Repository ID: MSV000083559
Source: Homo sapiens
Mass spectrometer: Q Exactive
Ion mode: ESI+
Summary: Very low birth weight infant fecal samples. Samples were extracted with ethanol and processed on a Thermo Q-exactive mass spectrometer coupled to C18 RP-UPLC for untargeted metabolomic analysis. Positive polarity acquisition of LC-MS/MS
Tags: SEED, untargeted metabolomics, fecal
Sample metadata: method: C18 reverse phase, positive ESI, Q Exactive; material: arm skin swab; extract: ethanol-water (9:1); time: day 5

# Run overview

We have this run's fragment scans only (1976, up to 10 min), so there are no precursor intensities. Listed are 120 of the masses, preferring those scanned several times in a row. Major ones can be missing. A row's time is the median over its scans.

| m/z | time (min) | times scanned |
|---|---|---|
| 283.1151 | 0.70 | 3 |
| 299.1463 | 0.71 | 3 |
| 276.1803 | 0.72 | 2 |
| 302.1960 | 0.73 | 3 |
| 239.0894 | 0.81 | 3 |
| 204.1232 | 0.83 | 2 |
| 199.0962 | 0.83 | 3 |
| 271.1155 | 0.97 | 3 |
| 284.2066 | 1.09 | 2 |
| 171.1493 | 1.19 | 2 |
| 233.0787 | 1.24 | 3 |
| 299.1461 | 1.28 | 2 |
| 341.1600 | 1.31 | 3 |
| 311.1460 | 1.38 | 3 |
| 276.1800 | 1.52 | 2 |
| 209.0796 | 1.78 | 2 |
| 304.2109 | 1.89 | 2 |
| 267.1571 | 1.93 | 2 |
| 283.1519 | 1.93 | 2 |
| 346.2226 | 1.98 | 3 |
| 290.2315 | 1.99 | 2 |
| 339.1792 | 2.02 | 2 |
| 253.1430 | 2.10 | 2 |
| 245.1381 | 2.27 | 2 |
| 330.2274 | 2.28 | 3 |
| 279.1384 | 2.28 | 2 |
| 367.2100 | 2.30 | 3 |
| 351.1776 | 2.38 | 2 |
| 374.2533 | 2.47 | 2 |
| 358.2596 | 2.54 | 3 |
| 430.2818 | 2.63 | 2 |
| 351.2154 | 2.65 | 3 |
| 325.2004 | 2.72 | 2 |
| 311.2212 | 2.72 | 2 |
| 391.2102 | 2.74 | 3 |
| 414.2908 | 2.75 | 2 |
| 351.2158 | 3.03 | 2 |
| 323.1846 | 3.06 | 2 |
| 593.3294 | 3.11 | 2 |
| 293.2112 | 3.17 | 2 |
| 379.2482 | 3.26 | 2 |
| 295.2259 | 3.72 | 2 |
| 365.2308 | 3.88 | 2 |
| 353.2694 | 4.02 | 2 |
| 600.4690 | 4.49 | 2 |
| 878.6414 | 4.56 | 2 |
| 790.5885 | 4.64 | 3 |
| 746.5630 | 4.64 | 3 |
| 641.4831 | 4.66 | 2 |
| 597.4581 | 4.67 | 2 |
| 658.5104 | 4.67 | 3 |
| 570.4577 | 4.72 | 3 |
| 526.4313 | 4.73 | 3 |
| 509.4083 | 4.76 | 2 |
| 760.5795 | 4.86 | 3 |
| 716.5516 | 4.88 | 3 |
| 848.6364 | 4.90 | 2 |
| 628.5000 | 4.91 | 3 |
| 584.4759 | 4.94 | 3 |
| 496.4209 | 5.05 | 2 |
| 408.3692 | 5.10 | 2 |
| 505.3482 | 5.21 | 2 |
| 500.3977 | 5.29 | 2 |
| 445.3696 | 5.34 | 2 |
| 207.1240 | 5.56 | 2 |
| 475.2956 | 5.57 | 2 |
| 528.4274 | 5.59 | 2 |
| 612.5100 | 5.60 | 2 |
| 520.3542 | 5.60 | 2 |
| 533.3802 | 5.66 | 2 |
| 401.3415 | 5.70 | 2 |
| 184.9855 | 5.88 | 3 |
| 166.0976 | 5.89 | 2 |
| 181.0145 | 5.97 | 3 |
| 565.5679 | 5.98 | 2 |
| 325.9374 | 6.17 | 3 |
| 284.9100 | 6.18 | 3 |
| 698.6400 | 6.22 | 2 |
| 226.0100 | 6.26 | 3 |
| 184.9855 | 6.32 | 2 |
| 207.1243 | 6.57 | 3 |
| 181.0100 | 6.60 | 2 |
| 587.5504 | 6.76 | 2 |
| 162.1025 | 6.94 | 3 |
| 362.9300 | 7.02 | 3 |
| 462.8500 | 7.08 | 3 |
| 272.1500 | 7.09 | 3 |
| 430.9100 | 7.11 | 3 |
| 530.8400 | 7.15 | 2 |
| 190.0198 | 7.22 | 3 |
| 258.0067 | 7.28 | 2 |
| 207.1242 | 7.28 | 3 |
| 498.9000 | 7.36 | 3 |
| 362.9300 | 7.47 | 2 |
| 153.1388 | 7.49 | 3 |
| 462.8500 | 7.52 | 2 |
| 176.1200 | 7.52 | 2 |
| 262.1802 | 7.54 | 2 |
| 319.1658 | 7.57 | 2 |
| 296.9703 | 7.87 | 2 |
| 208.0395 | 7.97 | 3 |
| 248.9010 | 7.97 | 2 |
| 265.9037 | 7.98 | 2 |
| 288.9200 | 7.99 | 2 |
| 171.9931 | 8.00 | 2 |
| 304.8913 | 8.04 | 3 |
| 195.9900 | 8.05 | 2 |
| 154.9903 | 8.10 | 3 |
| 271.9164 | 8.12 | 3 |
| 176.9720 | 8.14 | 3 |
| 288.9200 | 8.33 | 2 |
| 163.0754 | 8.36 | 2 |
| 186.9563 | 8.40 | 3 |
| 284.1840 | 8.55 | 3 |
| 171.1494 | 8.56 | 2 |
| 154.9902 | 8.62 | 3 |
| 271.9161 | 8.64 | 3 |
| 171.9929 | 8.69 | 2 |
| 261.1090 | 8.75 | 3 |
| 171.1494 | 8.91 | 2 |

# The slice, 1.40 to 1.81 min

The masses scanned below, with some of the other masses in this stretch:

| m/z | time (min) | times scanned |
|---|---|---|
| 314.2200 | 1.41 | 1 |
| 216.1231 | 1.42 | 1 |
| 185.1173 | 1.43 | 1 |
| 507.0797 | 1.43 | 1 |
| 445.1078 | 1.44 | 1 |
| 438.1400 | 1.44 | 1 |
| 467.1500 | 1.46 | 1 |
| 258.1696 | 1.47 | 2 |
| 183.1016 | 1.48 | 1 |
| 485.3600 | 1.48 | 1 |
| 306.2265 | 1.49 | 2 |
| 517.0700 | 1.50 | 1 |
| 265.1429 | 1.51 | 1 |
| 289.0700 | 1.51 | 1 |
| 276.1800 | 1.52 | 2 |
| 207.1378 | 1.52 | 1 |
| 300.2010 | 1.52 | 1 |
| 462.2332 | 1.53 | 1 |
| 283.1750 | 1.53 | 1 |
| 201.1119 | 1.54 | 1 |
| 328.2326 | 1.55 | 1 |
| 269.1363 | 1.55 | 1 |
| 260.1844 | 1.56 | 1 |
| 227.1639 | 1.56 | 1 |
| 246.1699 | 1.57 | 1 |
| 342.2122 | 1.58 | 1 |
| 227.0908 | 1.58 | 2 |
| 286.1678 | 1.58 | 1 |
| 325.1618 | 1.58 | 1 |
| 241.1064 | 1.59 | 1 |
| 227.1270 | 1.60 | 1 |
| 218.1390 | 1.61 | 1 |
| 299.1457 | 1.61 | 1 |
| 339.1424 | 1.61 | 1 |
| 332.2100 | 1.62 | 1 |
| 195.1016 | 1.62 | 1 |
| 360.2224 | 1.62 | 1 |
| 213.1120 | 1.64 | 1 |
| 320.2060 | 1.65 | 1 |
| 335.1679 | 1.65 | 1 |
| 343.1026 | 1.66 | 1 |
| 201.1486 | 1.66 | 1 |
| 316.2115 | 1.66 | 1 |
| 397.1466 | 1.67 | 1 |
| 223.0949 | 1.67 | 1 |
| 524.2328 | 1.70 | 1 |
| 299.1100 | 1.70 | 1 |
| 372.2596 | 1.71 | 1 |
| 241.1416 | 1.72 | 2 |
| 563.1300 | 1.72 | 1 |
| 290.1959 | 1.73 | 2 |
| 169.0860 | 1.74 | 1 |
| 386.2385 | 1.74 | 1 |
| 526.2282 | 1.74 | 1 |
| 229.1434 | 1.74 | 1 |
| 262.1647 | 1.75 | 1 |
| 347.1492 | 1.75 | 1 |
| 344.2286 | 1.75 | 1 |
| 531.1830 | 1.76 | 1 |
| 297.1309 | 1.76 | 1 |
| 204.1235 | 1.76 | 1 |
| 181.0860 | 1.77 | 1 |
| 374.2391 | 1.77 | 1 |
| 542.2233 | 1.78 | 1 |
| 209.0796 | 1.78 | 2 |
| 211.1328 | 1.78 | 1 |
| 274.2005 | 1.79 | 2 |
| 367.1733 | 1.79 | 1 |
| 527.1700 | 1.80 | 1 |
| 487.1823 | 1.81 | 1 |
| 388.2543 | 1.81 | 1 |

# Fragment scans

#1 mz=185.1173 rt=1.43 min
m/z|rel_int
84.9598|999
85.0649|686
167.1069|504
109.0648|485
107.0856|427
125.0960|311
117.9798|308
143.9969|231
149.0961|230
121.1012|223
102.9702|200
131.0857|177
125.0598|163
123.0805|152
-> Likely formula C10H16O3 ([M+H]+, ion C10H17O3+). (p = 0.84)

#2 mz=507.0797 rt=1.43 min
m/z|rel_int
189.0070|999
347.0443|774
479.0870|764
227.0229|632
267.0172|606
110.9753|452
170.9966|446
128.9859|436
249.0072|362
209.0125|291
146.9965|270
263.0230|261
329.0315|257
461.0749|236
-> Likely metal adduct ion. (p = 0.75)

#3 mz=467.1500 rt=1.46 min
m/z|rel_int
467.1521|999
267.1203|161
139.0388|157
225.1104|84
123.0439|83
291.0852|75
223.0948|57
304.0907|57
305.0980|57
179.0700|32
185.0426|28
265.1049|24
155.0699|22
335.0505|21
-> Tentative composition C20H28NaO11+. A better scan would help confirm this. (p = 0.81).
Chance of each structure for C20H28O11 [M+Na]+:
  C=CC1C(OC2OC(CO)C(O)C(O)C2O)OC=C(C(=O)OC)C1C=CCC(=O)OC 0.10
  not listed 0.90

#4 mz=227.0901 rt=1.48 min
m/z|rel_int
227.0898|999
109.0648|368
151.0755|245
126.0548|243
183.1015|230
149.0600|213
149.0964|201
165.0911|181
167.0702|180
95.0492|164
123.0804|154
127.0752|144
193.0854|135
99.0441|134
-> Tentative composition C11H15O5+. A better scan would help confirm this. (p = 0.80)

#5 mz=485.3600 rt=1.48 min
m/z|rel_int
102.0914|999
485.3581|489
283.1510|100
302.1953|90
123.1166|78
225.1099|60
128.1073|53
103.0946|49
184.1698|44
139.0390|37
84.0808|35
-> [M+H]+ of C26H48N2O6, probably CC1(C)CC(OC(=O)CCC(=O)OC2CC(C)(C)N(CCO)C(C)(C)C2)CC(C)(C)N1CCO. (p = 0.71). Likely class: Piperidines.
Chance of each structure for C26H48N2O6 [M+H]+:
  CC1(C)CC(OC(=O)CCC(=O)OC2CC(C)(C)N(CCO)C(C)(C)C2)CC(C)(C)N1CCO 0.71
  CCON1C(C)(C)CC(OC(=O)CCC(=O)OC2CC(C)(C)N(OCC)C(C)(C)C2)CC1(C)C 0.04
  not listed 0.25

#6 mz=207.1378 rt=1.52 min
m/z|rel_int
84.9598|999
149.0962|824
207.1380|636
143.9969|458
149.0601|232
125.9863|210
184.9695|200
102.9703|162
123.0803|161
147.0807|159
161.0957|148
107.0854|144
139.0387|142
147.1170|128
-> Likely formula C13H18O2 ([M+H]+, ion C13H19O2+). (p = 0.89)

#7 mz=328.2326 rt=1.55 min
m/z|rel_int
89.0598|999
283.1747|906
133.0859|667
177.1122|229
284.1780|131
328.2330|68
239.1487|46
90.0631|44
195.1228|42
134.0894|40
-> Tentatively CCOCCOCCOCCOCCOCCOCCO (C14H30O7, [M+NH4]+). (p = 0.63). Likely class: Organooxygen compounds.
Chance of each structure for C14H30O7 [M+NH4]+:
  CCOCCOCCOCCOCCOCCOCCO 0.63
  not listed 0.37

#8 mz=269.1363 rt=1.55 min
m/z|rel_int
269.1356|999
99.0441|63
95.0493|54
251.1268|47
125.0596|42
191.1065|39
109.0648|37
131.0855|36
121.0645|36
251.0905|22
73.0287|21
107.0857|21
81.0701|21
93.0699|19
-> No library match. Candidate ion formulas, none certain: C14H21O5+, score 0.84. Precursor loses H2O to 251.1268. Fragments with one fitting formula: 131.0855 C10H11+, 107.0857 C8H11+, 93.0699 C7H9+, 81.0701 C6H9+, 73.0287 C3H5O2+.

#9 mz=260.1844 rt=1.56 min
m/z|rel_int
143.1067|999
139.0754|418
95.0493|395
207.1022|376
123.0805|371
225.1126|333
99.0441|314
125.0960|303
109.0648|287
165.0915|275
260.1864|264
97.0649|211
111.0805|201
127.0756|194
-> Assigned product ions: 143.1067 C8H15O2+, 139.0754 C8H11O2+, 125.0960 C8H13O+, 123.0805 C8H11O+, 99.0441 C5H7O2+, 95.0493 C6H7O+. Likely formula C13H22O4 ([M+NH4]+, ion C13H26NO4+). (p = 0.79)

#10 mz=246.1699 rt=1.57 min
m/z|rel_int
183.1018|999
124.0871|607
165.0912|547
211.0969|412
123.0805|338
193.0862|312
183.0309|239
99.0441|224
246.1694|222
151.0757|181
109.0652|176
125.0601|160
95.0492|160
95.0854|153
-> Likely formula C12H20O4 ([M+NH4]+, ion C12H24NO4+). (p = 0.77)

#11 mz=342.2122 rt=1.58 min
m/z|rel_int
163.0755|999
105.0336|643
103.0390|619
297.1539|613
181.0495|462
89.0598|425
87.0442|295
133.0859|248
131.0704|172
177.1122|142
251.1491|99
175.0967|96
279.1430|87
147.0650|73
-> Likely formula C14H28O8 ([M+NH4]+, ion C14H32NO8+). (p = 0.88).
Chance of each structure for C14H28O8 [M+NH4]+:
  CCOC(=O)COCCOCCOCCOCCOCCO 0.12
  not listed 0.88

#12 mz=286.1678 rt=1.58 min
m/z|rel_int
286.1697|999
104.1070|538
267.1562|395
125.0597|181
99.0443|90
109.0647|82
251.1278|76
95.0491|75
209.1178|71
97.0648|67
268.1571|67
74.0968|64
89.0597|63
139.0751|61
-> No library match. Formula: undetermined. Fragments with one fitting formula: 104.1070 C5H14NO+, 74.0968 C4H12N+.

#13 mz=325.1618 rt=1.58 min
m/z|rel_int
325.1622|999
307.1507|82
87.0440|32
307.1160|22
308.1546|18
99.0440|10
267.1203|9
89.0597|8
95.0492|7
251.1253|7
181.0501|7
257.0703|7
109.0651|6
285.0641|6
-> Likely formula C15H26O6 ([M+Na]+, ion C15H26NaO6+). (p = 0.82)

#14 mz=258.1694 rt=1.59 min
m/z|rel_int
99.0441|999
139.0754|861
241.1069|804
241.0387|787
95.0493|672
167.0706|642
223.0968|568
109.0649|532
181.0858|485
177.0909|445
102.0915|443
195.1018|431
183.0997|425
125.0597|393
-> Peaks explained: 139.0754 C8H11O2+, 99.0441 C5H7O2+, 95.0493 C6H7O+. Tentative composition C13H24NO4+. (p = 0.79)

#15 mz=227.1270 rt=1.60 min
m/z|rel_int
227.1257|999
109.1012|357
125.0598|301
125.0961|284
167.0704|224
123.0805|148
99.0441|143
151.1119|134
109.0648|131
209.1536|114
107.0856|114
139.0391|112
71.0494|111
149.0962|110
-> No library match. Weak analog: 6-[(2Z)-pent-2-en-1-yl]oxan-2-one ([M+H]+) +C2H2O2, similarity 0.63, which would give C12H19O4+. Candidate ion formulas, none certain: C12H19O4+, score 0.90. Fragments with one fitting formula: 109.1012 C8H13+, 107.0856 C8H11+.

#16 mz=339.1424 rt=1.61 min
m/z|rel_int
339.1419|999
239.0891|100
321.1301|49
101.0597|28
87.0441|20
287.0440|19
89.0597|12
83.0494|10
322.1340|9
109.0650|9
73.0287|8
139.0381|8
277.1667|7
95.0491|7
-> Likely formula C15H24O7 ([M+Na]+, ion C15H24NaO7+). A better scan would help confirm this. (p = 0.76)

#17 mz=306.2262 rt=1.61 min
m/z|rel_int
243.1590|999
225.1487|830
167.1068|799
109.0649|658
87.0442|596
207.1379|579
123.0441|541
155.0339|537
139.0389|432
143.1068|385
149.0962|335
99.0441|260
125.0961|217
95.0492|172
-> Likely formula C15H28O5 ([M+NH4]+, ion C15H32NO5+). (p = 0.74)

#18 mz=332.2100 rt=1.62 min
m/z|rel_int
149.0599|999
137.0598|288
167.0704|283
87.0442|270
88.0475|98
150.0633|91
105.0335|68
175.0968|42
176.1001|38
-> Tentative composition C16H30NO6+. (p = 0.59)

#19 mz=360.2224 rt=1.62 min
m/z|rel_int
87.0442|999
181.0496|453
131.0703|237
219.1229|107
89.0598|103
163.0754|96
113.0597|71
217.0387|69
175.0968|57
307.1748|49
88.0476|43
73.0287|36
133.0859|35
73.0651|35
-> Fragment formulas: 181.0496 C9H9O4+, 131.0703 C6H11O3+, 87.0442 C4H7O2+. Tentative composition C14H34NO9+. (p = 0.58)

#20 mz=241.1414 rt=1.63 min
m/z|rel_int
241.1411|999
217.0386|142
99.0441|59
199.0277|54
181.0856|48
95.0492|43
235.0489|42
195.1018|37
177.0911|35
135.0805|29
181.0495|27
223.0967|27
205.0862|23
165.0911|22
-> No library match. Formula: undetermined.

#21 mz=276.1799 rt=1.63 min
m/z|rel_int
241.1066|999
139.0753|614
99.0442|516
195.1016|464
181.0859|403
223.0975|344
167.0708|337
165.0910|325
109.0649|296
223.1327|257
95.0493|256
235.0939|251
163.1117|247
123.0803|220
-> The ion is C13H26NO5+. Another ion of the same compound would help confirm this. (p = 0.93)

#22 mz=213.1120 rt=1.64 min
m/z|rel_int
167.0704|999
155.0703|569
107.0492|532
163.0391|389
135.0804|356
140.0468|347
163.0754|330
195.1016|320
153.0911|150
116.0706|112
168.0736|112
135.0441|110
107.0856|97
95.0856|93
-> The ion is C11H17O4+. A better scan would help confirm this. (p = 0.96)

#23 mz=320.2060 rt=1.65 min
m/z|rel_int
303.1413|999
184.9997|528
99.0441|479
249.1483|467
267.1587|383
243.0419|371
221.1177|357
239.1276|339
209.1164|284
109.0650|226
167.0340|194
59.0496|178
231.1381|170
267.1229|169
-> Elutes with scan 13, and together they fit one molecule, C15H26O6, as [M+Na]+ there and [M+NH4]+ here. The ion is then C15H30NO6+.

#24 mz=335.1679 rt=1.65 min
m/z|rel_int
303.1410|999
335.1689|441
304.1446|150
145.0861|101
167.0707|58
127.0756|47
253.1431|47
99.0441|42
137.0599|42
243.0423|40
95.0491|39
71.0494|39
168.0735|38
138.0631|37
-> Tentative composition C13H28NaO8+. (p = 0.51)

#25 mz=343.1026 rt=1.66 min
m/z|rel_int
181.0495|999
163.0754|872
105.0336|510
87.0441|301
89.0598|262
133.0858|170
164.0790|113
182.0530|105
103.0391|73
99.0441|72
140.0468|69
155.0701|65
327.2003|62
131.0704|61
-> [M+H-H2O]+ of C15H20O10; a weak lead is COc1cc(C(=O)OCC2OC(O)C(O)C(O)C2O)cc(OC)c1O or something close to it. (p = 0.54) Likely class: Tannins.

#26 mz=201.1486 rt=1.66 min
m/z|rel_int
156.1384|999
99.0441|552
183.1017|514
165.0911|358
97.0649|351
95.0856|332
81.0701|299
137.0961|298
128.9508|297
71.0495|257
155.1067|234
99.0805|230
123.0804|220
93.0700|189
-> Likely formula C11H20O3 ([M+H]+, ion C11H21O3+). (p = 0.82)

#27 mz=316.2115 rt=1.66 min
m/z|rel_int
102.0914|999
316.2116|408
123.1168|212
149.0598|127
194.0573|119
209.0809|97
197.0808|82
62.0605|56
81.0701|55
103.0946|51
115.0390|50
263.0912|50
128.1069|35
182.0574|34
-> Likely formula C16H29NO5 ([M+H]+, ion C16H30NO5+). A better scan would help confirm this. (p = 0.91).
Chance of each structure for C16H29NO5 [M+H]+:
  COC(=O)CCC(=O)OCCN1C(C)(C)CC(O)CC1(C)C 0.40
  C=C(CC(=O)OC)OOCCN1C(C)(C)CC(O)CC1(C)C 0.04
  not listed 0.56

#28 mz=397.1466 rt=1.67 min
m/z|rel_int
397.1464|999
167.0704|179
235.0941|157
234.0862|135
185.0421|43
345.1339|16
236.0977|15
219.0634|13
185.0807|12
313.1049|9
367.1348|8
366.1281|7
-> Peaks explained: 235.0941 C11H16NaO4+, 167.0704 C9H11O3+. [M+Na]+ of C17H26O9; a weak lead is Dihydrosyringin, COc1cc(CCCO)cc(OC)c1OC1OC(CO)C(O)C(O)C1O or something close to it. (p = 0.51).
Chance of each structure for C17H26O9 [M+Na]+:
  Dihydrosyringin, COc1cc(CCCO)cc(OC)c1OC1OC(CO)C(O)C(O)C1O 0.41
  not listed 0.59

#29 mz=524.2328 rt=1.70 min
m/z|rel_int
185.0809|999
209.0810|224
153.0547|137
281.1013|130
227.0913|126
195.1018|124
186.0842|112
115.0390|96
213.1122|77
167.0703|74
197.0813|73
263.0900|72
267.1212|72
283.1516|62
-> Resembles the [M+NH4]+ spectrum of Kelampayoside A (COc1cc(OC2OC(COC3OCC(O)(CO)C3O)C(O)C(O)C2O)cc(OC)c1OC, m/z 496.2025); the precursor differs by +C2H4. Ion C22H38NO13+, neutral C22H34O13. Treat the relationship as a lead only.

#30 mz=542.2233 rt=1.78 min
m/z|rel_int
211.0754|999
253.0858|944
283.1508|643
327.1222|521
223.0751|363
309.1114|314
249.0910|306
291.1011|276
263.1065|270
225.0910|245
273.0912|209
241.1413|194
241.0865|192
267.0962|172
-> Fragments: 291.1011 C19H15O3+, 263.1065 C18H15O2+, 253.0858 C16H13O3+, 249.0910 C17H13O2+, 223.0751 C15H11O2+, 211.0754 C14H11O2+. Likely formula C25H32O12 ([M+NH4]+, ion C25H36NO12+). (p = 0.98)

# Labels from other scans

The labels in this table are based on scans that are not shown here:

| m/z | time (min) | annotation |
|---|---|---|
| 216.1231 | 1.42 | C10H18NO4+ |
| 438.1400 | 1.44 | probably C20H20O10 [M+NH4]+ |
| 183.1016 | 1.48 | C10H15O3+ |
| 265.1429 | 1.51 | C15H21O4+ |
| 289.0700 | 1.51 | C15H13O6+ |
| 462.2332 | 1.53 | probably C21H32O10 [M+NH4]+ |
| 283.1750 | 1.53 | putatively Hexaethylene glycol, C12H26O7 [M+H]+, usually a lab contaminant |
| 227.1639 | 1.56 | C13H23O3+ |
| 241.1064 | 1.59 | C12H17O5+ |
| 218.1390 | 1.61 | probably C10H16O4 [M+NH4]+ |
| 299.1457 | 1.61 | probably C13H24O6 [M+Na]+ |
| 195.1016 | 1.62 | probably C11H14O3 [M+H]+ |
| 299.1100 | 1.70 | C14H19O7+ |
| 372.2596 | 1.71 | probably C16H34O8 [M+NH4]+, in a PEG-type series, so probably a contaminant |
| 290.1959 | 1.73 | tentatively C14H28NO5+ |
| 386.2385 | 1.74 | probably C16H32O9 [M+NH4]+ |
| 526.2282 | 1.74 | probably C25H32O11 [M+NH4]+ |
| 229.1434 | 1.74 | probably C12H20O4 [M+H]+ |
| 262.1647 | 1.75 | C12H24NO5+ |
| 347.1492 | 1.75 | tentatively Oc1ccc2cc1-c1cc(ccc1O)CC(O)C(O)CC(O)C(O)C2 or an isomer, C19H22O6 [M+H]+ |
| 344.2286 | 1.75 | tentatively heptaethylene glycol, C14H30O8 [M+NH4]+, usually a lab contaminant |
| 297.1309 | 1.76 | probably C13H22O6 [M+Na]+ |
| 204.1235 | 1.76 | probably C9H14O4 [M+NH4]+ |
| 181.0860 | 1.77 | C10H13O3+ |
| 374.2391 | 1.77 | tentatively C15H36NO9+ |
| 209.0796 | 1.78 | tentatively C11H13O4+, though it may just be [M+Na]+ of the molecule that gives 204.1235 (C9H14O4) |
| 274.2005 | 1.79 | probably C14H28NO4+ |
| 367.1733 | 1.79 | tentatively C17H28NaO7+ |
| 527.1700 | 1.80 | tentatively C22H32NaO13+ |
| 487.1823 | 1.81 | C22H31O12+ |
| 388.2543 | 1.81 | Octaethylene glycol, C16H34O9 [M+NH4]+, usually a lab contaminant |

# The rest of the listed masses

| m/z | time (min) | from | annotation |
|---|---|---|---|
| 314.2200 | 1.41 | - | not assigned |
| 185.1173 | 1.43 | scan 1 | probably C10H16O3 [M+H]+ |
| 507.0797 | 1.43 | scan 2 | probably a metal adduct ion |
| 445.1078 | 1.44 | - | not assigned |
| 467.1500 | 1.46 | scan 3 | tentatively C20H28NaO11+ |
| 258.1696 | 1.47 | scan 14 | tentatively C13H24NO4+ |
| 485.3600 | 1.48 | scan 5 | likely CC1(C)CC(OC(=O)CCC(=O)OC2CC(C)(C)N(CCO)C(C)(C)C2)CC(C)(C)N1CCO, C26H48N2O6 [M+H]+, usually a lab contaminant |
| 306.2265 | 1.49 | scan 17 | probably C15H28O5 [M+NH4]+ |
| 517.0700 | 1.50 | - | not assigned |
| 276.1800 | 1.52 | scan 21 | probably C13H26NO5+ |
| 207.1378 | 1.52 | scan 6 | probably C13H18O2 [M+H]+ |
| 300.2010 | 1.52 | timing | probably [M+NH4]+ of the molecule that gives 283.1750 (putatively Hexaethylene glycol), usually a lab contaminant |
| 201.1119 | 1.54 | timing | probably [M+H]+ of the molecule that gives 218.1390 (C10H16O4) |
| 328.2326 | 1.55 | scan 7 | tentatively CCOCCOCCOCCOCCOCCOCCO, C14H30O7 [M+NH4]+, usually a lab contaminant |
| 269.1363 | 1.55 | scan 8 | not assigned |
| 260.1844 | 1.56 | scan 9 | probably C13H22O4 [M+NH4]+ |
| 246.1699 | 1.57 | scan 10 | probably C12H20O4 [M+NH4]+ |
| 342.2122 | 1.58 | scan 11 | probably C14H28O8 [M+NH4]+ |
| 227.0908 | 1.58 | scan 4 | tentatively C11H15O5+ |
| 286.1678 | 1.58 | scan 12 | not assigned |
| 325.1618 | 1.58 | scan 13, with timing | probably [M+Na]+ of the molecule that gives 320.2060 (C15H26O6) |
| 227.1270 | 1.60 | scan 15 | not assigned |
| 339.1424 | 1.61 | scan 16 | probably C15H24O7 [M+Na]+ |
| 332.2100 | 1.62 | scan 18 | tentatively C16H30NO6+ |
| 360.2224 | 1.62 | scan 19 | tentatively C14H34NO9+ |
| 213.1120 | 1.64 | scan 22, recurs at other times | probably C11H17O4+ (perhaps background, or a peak's tail) |
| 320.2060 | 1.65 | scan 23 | probably C15H26O6 [M+NH4]+ |
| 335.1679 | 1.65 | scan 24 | tentatively C13H28NaO8+ |
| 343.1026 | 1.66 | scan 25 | tentatively COc1cc(C(=O)OCC2OC(O)C(O)C(O)C2O)cc(OC)c1O or an isomer, C15H20O10 [M+H-H2O]+ |
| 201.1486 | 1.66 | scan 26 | probably C11H20O3 [M+H]+ |
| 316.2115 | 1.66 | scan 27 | probably C16H29NO5 [M+H]+ |
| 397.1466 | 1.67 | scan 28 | tentatively Dihydrosyringin or an isomer, C17H26O9 [M+Na]+ |
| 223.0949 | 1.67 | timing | probably [M+Na]+ of the molecule that gives 218.1390 (C10H16O4) |
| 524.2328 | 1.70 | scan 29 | probably C22H34O13 [M+NH4]+ |
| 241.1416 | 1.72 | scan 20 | not assigned |
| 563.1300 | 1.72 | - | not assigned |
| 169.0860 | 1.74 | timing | probably [M+H-H2O]+ of the molecule that gives 204.1235 (C9H14O4) |
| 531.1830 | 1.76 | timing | probably [M+Na]+ of the molecule that gives 526.2282 (C25H32O11) |
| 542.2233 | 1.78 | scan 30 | probably C25H32O12 [M+NH4]+ |
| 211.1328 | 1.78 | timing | probably [M+H-H2O]+ of the molecule that gives 229.1434 (C12H20O4) |

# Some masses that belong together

- At 1.53 min, 2 masses probably come from one molecule, putatively Hexaethylene glycol (C12H26O7), usually a lab contaminant: 283.1750 [M+H]+ and 300.2010 [M+NH4]+.
- At 1.61 min, 3 masses probably come from one molecule, C10H16O4: 218.1390 [M+NH4]+, 201.1119 [M+H]+ and 223.0949 [M+Na]+.
- At 1.65 min, 2 masses probably come from one molecule, C15H26O6: 320.2060 [M+NH4]+ and 325.1618 [M+Na]+.
- At 1.74 min, 2 masses probably come from one molecule, C25H32O11: 526.2282 [M+NH4]+ and 531.1830 [M+Na]+.
- At 1.74 min, 2 masses probably come from one molecule, C12H20O4: 229.1434 [M+H]+ and 211.1328 [M+H-H2O]+.
- At 1.76 min, 2 masses probably come from one molecule, C9H14O4: 204.1235 [M+NH4]+ and 169.0860 [M+H-H2O]+.